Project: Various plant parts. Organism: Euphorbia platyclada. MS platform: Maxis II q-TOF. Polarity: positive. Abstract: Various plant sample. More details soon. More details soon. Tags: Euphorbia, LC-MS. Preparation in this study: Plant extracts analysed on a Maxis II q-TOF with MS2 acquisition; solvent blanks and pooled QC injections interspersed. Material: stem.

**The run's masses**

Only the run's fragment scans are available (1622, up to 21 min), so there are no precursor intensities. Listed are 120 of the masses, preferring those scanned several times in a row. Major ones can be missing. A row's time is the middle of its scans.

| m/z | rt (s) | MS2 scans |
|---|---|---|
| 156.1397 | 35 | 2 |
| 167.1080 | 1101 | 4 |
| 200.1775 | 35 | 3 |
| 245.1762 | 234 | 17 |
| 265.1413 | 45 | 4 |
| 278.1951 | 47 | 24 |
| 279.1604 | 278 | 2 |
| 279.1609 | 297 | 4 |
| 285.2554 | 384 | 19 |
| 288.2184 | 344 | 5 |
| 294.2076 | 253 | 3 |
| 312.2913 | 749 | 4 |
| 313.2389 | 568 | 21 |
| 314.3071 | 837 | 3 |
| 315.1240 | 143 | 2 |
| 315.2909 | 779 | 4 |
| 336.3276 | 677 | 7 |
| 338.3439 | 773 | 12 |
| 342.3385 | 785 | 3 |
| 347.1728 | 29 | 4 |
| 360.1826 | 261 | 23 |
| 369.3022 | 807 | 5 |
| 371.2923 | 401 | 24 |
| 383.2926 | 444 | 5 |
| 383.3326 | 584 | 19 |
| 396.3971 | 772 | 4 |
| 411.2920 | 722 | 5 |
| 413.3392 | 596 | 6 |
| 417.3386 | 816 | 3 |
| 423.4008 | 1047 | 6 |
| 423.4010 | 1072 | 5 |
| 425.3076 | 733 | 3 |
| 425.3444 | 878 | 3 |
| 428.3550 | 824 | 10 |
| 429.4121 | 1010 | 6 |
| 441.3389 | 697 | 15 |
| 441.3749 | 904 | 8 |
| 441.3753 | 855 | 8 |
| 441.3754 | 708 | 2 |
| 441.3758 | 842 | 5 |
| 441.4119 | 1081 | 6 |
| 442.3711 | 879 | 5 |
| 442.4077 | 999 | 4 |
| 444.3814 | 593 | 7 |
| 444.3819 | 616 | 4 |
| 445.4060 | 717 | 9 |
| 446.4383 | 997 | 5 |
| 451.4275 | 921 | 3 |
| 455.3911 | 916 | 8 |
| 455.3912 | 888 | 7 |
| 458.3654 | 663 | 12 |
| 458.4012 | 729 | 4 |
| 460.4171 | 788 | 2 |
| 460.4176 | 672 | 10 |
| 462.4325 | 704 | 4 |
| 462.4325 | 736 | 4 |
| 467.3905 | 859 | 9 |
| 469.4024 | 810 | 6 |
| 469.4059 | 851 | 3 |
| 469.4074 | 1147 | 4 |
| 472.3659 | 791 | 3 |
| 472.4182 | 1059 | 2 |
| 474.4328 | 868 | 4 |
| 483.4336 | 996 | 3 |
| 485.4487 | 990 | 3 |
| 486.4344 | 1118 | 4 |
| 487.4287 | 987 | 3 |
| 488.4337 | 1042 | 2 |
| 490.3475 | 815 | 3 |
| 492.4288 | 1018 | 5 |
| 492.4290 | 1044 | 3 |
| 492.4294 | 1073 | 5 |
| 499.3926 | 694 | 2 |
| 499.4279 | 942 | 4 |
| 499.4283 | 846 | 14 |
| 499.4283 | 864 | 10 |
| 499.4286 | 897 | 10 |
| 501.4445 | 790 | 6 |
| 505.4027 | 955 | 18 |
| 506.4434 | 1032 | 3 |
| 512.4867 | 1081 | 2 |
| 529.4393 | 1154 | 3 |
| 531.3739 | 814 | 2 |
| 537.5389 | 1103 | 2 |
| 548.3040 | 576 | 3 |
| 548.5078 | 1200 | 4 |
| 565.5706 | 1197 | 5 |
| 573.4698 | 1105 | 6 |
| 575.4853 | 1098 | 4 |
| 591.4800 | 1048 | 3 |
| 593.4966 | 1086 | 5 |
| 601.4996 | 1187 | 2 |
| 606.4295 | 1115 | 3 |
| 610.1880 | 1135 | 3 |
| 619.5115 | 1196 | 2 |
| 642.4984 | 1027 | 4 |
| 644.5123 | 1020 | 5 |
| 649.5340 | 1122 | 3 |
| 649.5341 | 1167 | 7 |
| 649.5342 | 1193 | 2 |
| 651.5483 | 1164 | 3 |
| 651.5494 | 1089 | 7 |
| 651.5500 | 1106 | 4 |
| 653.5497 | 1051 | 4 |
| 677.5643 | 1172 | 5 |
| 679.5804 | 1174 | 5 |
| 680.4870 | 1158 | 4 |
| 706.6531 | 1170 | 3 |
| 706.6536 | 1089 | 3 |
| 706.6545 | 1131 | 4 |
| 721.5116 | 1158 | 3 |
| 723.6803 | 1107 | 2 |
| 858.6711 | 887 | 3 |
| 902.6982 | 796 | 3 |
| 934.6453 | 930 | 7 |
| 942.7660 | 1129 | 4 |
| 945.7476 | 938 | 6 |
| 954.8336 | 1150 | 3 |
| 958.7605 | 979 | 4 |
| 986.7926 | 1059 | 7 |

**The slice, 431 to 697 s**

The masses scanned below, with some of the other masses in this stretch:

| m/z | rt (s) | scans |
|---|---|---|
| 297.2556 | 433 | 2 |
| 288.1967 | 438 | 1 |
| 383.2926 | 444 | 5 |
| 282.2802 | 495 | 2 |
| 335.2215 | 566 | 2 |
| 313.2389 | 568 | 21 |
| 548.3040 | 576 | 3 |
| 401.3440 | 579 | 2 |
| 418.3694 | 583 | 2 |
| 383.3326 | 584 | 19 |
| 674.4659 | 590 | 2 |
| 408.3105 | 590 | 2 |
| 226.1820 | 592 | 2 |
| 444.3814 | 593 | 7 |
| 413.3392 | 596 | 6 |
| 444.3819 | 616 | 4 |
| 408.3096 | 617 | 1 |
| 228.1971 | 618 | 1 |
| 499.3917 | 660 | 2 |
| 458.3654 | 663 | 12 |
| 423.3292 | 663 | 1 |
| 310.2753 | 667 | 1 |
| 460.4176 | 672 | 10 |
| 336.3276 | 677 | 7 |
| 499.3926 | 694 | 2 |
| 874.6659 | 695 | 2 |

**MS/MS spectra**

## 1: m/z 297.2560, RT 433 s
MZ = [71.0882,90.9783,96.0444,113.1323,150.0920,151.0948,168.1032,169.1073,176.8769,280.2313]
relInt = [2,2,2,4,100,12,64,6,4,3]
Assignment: Likely formula C17H29NO2 ([M+NH4]+, ion C17H33N2O2+).
Peaks: 168.1032 = C9H14NO2+ (loss of C8H19N); 150.0920 = C9H12NO+

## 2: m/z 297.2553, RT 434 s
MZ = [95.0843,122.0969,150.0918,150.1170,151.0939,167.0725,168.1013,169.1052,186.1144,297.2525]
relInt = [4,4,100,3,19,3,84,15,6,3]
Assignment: Likely formula C17H29NO2 ([M+NH4]+, ion C17H33N2O2+).
Peaks: 297.2525 = precursor; 168.1013 = C9H14NO2+ (loss of C8H19N); 150.0918 = C9H12NO+; 95.0843 = C7H11+

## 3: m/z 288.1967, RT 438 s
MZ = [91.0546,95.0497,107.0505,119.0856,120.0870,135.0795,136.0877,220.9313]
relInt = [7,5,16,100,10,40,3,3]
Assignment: Likely formula C18H22O2 ([M+NH4]+, ion C18H26NO2+). Likely class: Benzene and substituted derivatives.
Peaks: 135.0795 = C9H11O+ (loss of C9H15NO); 119.0856 = C9H11+ (loss of C9H15NO2); 107.0505 = C7H7O+ (loss of C11H19NO); 95.0497 = C6H7O+ (loss of C12H19NO); 91.0546 = C7H7+ (loss of C11H19NO2)
Ranked candidates for C18H22O2 [M+NH4]+: Dicumyl peroxide, CC(C)(OOC(C)(C)c1ccccc1)c1ccccc1 0.10; something else 0.90

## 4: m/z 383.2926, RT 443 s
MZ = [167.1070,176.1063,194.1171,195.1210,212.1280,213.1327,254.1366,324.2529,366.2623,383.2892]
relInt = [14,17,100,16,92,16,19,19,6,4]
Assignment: Tentative composition C21H39N2O4+.
Peaks: 383.2892 = precursor; 366.2623 = C21H36NO4+ (loss of NH3); 324.2529 = C19H34NO3+ (loss of C2H5NO); 254.1366 = C13H20NO4+ (loss of C8H19N); 212.1280 = C11H18NO3+ (loss of C10H21NO); 194.1171 = C11H16NO2+ (loss of C10H23NO2); 176.1063 = C11H14NO+; 167.1070 = C10H15O2+

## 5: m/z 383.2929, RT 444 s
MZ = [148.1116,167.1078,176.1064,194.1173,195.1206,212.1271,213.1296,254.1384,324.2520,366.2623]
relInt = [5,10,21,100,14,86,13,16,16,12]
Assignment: Tentative composition C21H39N2O4+.
Peaks: 366.2623 = C21H36NO4+ (loss of NH3); 324.2520 = C19H34NO3+ (loss of C2H5NO); 254.1384 = C13H20NO4+ (loss of C8H19N); 212.1271 = C11H18NO3+ (loss of C10H21NO); 194.1173 = C11H16NO2+ (loss of C10H23NO2); 176.1064 = C11H14NO+; 167.1078 = C10H15O2+; 148.1116 = C10H14N+

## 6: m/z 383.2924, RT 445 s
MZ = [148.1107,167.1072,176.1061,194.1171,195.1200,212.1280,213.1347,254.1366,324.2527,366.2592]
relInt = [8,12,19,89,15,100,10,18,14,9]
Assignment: Tentative composition C21H39N2O4+.
Peaks: 324.2527 = C19H34NO3+ (loss of C2H5NO); 254.1366 = C13H20NO4+ (loss of C8H19N); 212.1280 = C11H18NO3+ (loss of C10H21NO); 194.1171 = C11H16NO2+ (loss of C10H23NO2); 176.1061 = C11H14NO+; 167.1072 = C10H15O2+; 148.1107 = C10H14N+

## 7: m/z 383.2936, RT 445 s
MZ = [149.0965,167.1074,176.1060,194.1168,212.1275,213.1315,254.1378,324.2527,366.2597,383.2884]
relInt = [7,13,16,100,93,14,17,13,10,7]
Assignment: Tentative composition C21H39N2O4+.
Peaks: 383.2884 = precursor; 366.2597 = C21H36NO4+ (loss of NH3); 324.2527 = C19H34NO3+ (loss of C2H5NO); 254.1378 = C13H20NO4+ (loss of C8H19N); 212.1275 = C11H18NO3+ (loss of C10H21NO); 194.1168 = C11H16NO2+ (loss of C10H23NO2); 176.1060 = C11H14NO+; 167.1074 = C10H15O2+; 149.0965 = C10H13O+

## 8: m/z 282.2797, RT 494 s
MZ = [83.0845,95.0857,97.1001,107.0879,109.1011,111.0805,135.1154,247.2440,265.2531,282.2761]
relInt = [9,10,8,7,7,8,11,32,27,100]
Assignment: Tentatively the lipid FA 18:1 amide (C18H35NO, [M+H]+).
Peaks: 282.2761 = precursor; 265.2531 = C18H33O+ (loss of NH3); 247.2440 = C18H31+ (loss of H2O + NH3); 111.0805 = C7H11O+ (loss of C11H25N); 109.1011 = C8H13+ (loss of C10H23NO); 97.1001 = C7H13+ (loss of C11H23NO); 95.0857 = C7H11+ (loss of C11H25NO); 83.0845 = C6H11+ (loss of C12H25NO)

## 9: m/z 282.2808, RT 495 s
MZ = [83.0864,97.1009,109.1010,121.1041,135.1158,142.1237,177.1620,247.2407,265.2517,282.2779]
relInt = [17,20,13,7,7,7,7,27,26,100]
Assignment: Tentatively the lipid FA 18:1 amide (C18H35NO, [M+H]+).
Peaks: 282.2779 = precursor; 265.2517 = C18H33O+ (loss of NH3); 247.2407 = C18H31+ (loss of H2O + NH3); 142.1237 = C8H16NO+ (loss of C10H20); 109.1010 = C8H13+ (loss of C10H23NO); 97.1009 = C7H13+ (loss of C11H23NO); 83.0864 = C6H11+ (loss of C12H25NO)

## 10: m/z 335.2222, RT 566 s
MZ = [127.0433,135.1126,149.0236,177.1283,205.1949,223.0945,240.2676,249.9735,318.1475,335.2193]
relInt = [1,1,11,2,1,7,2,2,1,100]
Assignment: The ion is C18H32NaO4+. Another ion of the same compound would help confirm this.

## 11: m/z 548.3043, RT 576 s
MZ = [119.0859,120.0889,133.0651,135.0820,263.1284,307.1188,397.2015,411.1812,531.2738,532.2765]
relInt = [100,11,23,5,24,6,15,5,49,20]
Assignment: Likely formula C33H38O6 ([M+NH4]+, ion C33H42NO6+). This scan alone may not settle the call.
Peaks: 531.2738 = C33H39O6+ (loss of NH3); 411.1812 = C24H27O6+ (loss of C9H15N); 397.2015 = C24H29O5+ (loss of C9H13NO); 307.1188 = C16H19O6+; 263.1284 = C15H19O4+; 135.0820 = C9H11O+; 133.0651 = C9H9O+; 119.0859 = C9H11+

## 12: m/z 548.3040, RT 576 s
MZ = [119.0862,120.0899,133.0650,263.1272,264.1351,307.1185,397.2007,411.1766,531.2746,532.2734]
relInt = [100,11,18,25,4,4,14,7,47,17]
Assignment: Likely formula C33H38O6 ([M+NH4]+, ion C33H42NO6+).
Peaks: 532.2734 = C32H38NO6+ (loss of CH4); 531.2746 = C33H39O6+ (loss of NH3); 411.1766 = C24H27O6+ (loss of C9H15N); 397.2007 = C24H29O5+ (loss of C9H13NO); 307.1185 = C16H19O6+; 263.1272 = C15H19O4+; 133.0650 = C9H9O+; 119.0862 = C9H11+

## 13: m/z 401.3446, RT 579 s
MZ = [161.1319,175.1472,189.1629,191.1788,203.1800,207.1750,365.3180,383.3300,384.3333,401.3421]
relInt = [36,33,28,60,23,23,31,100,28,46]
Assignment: Tentative composition C27H45O2+. This scan alone may not settle the call.
Peaks: 401.3421 = precursor; 383.3300 = C27H43O+ (loss of H2O); 365.3180 = C27H41+ (loss of 2 H2O); 207.1750 = C14H23O+ (loss of C13H22O); 189.1629 = C14H21+; 175.1472 = C13H19+; 161.1319 = C12H17+
Ranked candidates: 7alpha,25-dihydroxycholesterol, CC(CCCC(C)(C)O)C1CCC2C3C(O)C=C4CC(O)CCC4(C)C3CCC12C as [M+H-H2O]+ 0.16; alfacalcidol, C=C1C(=CC=C2CCCC3(C)C2CCC3C(C)CCCC(C)C)CC(O)CC1O as [M+H]+ 0.09; 25-epoxycholesterol, CC(CCC1OC1(C)C)C1CCC2C3CC=C4CC(O)CCC4(C)C3CCC12C as [M+H]+ 0.04; something else 0.71

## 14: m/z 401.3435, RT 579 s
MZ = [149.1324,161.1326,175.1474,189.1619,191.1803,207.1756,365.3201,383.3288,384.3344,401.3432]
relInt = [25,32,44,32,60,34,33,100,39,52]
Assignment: Likely formula C27H44O2 ([M+H]+, ion C27H45O2+).
Peaks: 401.3432 = precursor; 383.3288 = C27H43O+ (loss of H2O); 365.3201 = C27H41+ (loss of 2 H2O); 207.1756 = C14H23O+ (loss of C13H22O); 189.1619 = C14H21+; 175.1474 = C13H19+; 161.1326 = C12H17+
Ranked candidates for C27H44O2 [M+H]+: CC1(C)C(O)CCC2(C)C1CCC1(C)C2CCC2C1(C)CCC1(C)CCC3OC321 0.10; CC12CCC(=O)C1C1CCC3C4(C)CCC(O)C(C)(C)C4CCC3(C)C1(C)CC2 0.09; something else 0.81

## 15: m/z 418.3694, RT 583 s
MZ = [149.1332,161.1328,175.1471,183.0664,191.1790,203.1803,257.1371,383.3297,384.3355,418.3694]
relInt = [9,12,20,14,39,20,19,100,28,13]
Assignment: Elutes with scan 14, and the two masses fit one molecule, C27H44O2, as [M+H]+ there and [M+NH4]+ here. That would make the ion C27H48NO2+.
Peaks: 418.3694 = precursor; 383.3297 = C27H43O+ (loss of H2O + NH3); 175.1471 = C13H19+; 161.1328 = C12H17+

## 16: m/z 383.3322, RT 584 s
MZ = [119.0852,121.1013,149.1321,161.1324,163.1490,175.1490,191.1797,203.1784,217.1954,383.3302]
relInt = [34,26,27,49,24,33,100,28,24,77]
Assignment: Appears at about the same time as scan 14, and together they fit one molecule, C27H44O2, as [M+H]+ there and [M+H-H2O]+ here. So this ion is probably C27H43O+.
Peaks: 217.1954 = C16H25+ (loss of C11H18O); 175.1490 = C13H19+; 161.1324 = C12H17+; 119.0852 = C9H11+

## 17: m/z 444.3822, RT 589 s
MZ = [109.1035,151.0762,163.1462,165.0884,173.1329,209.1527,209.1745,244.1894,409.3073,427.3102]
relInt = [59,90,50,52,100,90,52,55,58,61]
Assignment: Tentative composition C29H50NO2+. Much of the strong signal is not assigned to this ion.

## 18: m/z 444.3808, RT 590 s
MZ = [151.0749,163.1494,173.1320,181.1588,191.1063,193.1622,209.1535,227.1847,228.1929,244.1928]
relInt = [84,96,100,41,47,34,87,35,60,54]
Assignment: Tentative composition C29H50NO2+. This scan alone may not settle the call.
Peaks: 209.1535 = C13H21O2+; 191.1063 = C12H15O2+; 181.1588 = C12H21O+; 173.1320 = C13H17+; 151.0749 = C9H11O2+

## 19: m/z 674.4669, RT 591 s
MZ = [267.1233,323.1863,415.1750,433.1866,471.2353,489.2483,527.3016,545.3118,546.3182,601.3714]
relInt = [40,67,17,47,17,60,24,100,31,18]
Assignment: [M+NH4]+ of C39H60O8; a weak lead is CC(C)(C)c1cc(CCC(=O)OCC(CO)(CO)COC(=O)CCc2cc(C(C)(C)C)c(O)c(C(C)(C)C)c2)cc(C(C)(C)C)c1O or something close to it. Likely class: Benzene and substituted derivatives.
Peaks: 601.3714 = C35H53O8+ (loss of C4H11N); 545.3118 = C31H45O8+ (loss of C8H19N); 489.2483 = C27H37O8+ (loss of C12H27N); 433.1866 = C23H29O8+; 323.1863 = C18H27O5+; 267.1233 = C14H19O5+
Ranked candidates for C39H60O8 [M+NH4]+: CC(C)(C)c1cc(CCC(=O)OCC(CO)(CO)COC(=O)CCc2cc(C(C)(C)C)c(O)c(C(C)(C)C)c2)cc(C(C)(C)C)c1O 0.43; something else 0.57

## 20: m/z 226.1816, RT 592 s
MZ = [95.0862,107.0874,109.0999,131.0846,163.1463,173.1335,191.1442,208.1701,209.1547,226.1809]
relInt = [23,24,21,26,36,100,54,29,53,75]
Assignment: The ion is C13H24NO2+.
Peaks: 226.1809 = precursor; 209.1547 = C13H21O2+ (loss of NH3); 208.1701 = C13H22NO+ (loss of H2O); 191.1442 = C13H19O+ (loss of H2O + NH3); 173.1335 = C13H17+ (loss of 2 H2O + NH3); 131.0846 = C10H11+; 109.0999 = C8H13+ (loss of C5H11NO2); 95.0862 = C7H11+ (loss of C6H13NO2)

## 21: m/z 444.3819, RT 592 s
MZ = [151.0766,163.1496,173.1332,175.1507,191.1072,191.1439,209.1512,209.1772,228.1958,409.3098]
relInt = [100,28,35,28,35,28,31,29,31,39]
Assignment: Tentative composition C29H50NO2+. This scan alone may not settle the call.
Peaks: 228.1958 = C13H26NO2+; 209.1512 = C13H21O2+; 191.1439 = C13H19O+; 191.1072 = C12H15O2+; 173.1332 = C13H17+; 151.0766 = C9H11O2+

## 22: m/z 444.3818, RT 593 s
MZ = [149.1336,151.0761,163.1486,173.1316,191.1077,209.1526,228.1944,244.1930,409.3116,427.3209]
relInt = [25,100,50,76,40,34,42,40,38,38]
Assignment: Tentative composition C29H50NO2+. This scan alone may not settle the call.
Peaks: 228.1944 = C13H26NO2+; 209.1526 = C13H21O2+; 191.1077 = C12H15O2+; 173.1316 = C13H17+; 151.0761 = C9H11O2+

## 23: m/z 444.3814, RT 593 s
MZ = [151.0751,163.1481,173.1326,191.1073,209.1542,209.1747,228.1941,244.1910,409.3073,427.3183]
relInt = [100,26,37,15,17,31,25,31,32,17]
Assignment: Tentative composition C29H50NO2+. This scan alone may not settle the call.
Peaks: 228.1941 = C13H26NO2+; 209.1542 = C13H21O2+; 191.1073 = C12H15O2+; 173.1326 = C13H17+; 151.0751 = C9H11O2+

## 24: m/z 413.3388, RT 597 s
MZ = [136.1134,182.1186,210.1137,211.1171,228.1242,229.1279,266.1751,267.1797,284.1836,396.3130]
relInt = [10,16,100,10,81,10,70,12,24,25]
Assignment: Likely formula C23H41NO4 ([M+NH4]+, ion C23H45N2O4+).
Peaks: 396.3130 = C23H42NO4+ (loss of NH3); 284.1836 = C15H26NO4+ (loss of C8H19N); 228.1242 = C11H18NO4+ (loss of C12H27N); 210.1137 = C11H16NO3+; 182.1186 = C10H16NO2+; 136.1134 = C9H14N+

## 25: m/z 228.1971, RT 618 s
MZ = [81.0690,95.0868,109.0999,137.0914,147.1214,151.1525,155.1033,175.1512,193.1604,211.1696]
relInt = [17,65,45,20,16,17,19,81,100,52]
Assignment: Neutral losses: NH3 to 211.1696, H2O + NH3 to 193.1604. Low-mass fragments fit 95.0868 C7H11+. Formula: undetermined. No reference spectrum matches.

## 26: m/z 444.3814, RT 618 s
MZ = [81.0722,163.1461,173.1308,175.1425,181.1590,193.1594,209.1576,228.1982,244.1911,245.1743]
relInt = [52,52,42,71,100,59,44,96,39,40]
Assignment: Tentative composition C29H50NO2+. This scan alone may not settle the call. Much of the strong signal is not assigned to this ion.

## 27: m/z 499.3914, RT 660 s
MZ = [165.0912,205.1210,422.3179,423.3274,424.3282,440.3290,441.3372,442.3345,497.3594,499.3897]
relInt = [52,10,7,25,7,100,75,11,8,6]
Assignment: The ion is C31H51N2O3+. Another ion of the same compound would help confirm this.
Peaks: 499.3897 = precursor; 441.3372 = C29H45O3+ (loss of C2H6N2); 423.3274 = C29H43O2+ (loss of C2H8N2O); 205.1210 = C13H17O2+; 165.0912 = C10H13O2+

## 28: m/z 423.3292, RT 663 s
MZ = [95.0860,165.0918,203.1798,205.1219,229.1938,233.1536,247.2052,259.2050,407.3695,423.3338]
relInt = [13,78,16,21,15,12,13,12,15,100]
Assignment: Low-mass fragments fit 95.0860 C7H11+. Ranked ion formulas (unconfirmed): C29H43O2+, score 0.13. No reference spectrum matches.

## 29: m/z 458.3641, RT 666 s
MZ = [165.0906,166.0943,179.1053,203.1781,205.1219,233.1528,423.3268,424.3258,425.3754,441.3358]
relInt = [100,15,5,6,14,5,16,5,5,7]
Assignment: Likely formula C29H44O3 ([M+NH4]+, ion C29H48NO3+).
Peaks: 441.3358 = C29H45O3+ (loss of NH3); 424.3258 = C28H42NO2+; 423.3268 = C29H43O2+ (loss of H2O + NH3); 233.1528 = C15H21O2+; 205.1219 = C13H17O2+; 179.1053 = C11H15O2+; 165.0906 = C10H13O2+

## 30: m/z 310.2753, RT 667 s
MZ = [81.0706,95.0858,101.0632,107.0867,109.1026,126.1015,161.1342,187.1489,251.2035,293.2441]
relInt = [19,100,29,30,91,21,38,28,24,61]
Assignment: Tentative composition C19H36NO2+.
Peaks: 293.2441 = C19H33O2+ (loss of NH3); 251.2035 = C16H27O2+ (loss of C3H9N); 161.1342 = C12H17+; 109.1026 = C8H13+; 107.0867 = C8H11+; 95.0858 = C7H11+; 81.0706 = C6H9+

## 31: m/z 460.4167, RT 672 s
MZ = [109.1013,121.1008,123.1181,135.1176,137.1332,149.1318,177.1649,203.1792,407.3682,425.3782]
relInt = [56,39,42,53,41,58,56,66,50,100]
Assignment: The ion is C30H54NO2+. Likely class: Prenol lipids.
Peaks: 425.3782 = C30H49O+ (loss of H2O + NH3); 407.3682 = C30H47+ (loss of 2 H2O + NH3); 177.1649 = C13H21+; 137.1332 = C10H17+; 109.1013 = C8H13+

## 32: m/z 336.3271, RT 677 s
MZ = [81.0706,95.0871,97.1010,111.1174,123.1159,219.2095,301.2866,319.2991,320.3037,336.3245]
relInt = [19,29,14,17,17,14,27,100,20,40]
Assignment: Tentative composition C22H42NO+.
Peaks: 336.3245 = precursor; 319.2991 = C22H39O+ (loss of NH3); 301.2866 = C22H37+ (loss of H2O + NH3); 219.2095 = C16H27+ (loss of C6H15NO); 111.1174 = C8H15+; 97.1010 = C7H13+; 95.0871 = C7H11+; 81.0706 = C6H9+

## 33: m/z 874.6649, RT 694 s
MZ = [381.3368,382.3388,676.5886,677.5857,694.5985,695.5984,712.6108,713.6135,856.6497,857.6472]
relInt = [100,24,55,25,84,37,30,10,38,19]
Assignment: Neutral losses: H2O to 856.6497, C6H10O5 to 712.6108, C6H12O6 to 694.5985. Formula: undetermined. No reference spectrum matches.

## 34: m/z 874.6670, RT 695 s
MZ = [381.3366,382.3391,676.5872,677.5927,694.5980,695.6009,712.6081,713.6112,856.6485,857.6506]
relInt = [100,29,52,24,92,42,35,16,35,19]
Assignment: Neutral losses: C6H10O5 to 712.6081, C6H12O6 to 694.5980. Formula: undetermined. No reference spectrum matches.

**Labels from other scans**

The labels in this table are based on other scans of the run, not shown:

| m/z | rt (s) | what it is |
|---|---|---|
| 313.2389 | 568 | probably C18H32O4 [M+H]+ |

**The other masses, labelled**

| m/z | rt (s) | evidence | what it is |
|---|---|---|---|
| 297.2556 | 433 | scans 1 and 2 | probably C17H29NO2 [M+NH4]+ |
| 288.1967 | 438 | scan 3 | probably C18H22O2 [M+NH4]+ |
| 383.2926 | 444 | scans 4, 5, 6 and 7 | tentatively C21H39N2O4+ |
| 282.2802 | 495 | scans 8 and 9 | tentatively FA 18:1 amide, C18H35NO [M+H]+, usually a lab contaminant |
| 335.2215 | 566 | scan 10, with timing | probably [M+Na]+ of the molecule that gives 313.2389 (C18H32O4) |
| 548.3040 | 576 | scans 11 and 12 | probably C33H38O6 [M+NH4]+ |
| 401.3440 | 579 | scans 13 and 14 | probably C27H44O2 [M+H]+ |
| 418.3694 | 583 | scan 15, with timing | probably [M+NH4]+ of the molecule that gives 401.3440 (C27H44O2) |
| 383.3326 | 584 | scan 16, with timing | probably [M+H-H2O]+ of the molecule that gives 401.3440 (C27H44O2) |
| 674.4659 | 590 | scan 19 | tentatively CC(C)(C)c1cc(CCC(=O)OCC(CO)(CO)COC(=O)CCc2cc(C(C)(C)C)c(O)c(C(C)(C)C)c2)cc(C(C)(C)C)c1O or an isomer, C39H60O8 [M+NH4]+, usually a lab contaminant |
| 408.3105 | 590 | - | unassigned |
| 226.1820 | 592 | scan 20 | C13H24NO2+ |
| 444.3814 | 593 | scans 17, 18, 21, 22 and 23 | tentatively C29H50NO2+ (the spectrum may be mixed) |
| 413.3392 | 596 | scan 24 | probably C23H41NO4 [M+NH4]+ |
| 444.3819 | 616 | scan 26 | tentatively C29H50NO2+ (the spectrum may be mixed) |
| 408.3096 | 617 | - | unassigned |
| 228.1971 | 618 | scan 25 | unassigned |
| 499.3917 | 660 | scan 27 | probably C31H51N2O3+ |
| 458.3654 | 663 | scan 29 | probably C29H44O3 [M+NH4]+ |
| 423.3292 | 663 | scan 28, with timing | probably [M+H-H2O]+ of the molecule that gives 458.3654 (C29H44O3) |
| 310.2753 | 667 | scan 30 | tentatively C19H36NO2+ |
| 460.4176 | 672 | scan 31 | C30H54NO2+ |
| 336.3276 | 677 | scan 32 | tentatively C22H42NO+ |
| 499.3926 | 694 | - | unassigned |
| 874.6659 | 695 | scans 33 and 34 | unassigned |

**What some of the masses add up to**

- At 568 s, 2 masses probably come from one molecule, C18H32O4: 313.2389 [M+H]+ and 335.2215 [M+Na]+.
- At 579 s, 3 masses probably come from one molecule, C27H44O2: 401.3440 [M+H]+, 418.3694 [M+NH4]+ and 383.3326 [M+H-H2O]+.
- At 663 s, 2 masses probably come from one molecule, C29H44O3: 458.3654 [M+NH4]+ and 423.3292 [M+H-H2O]+.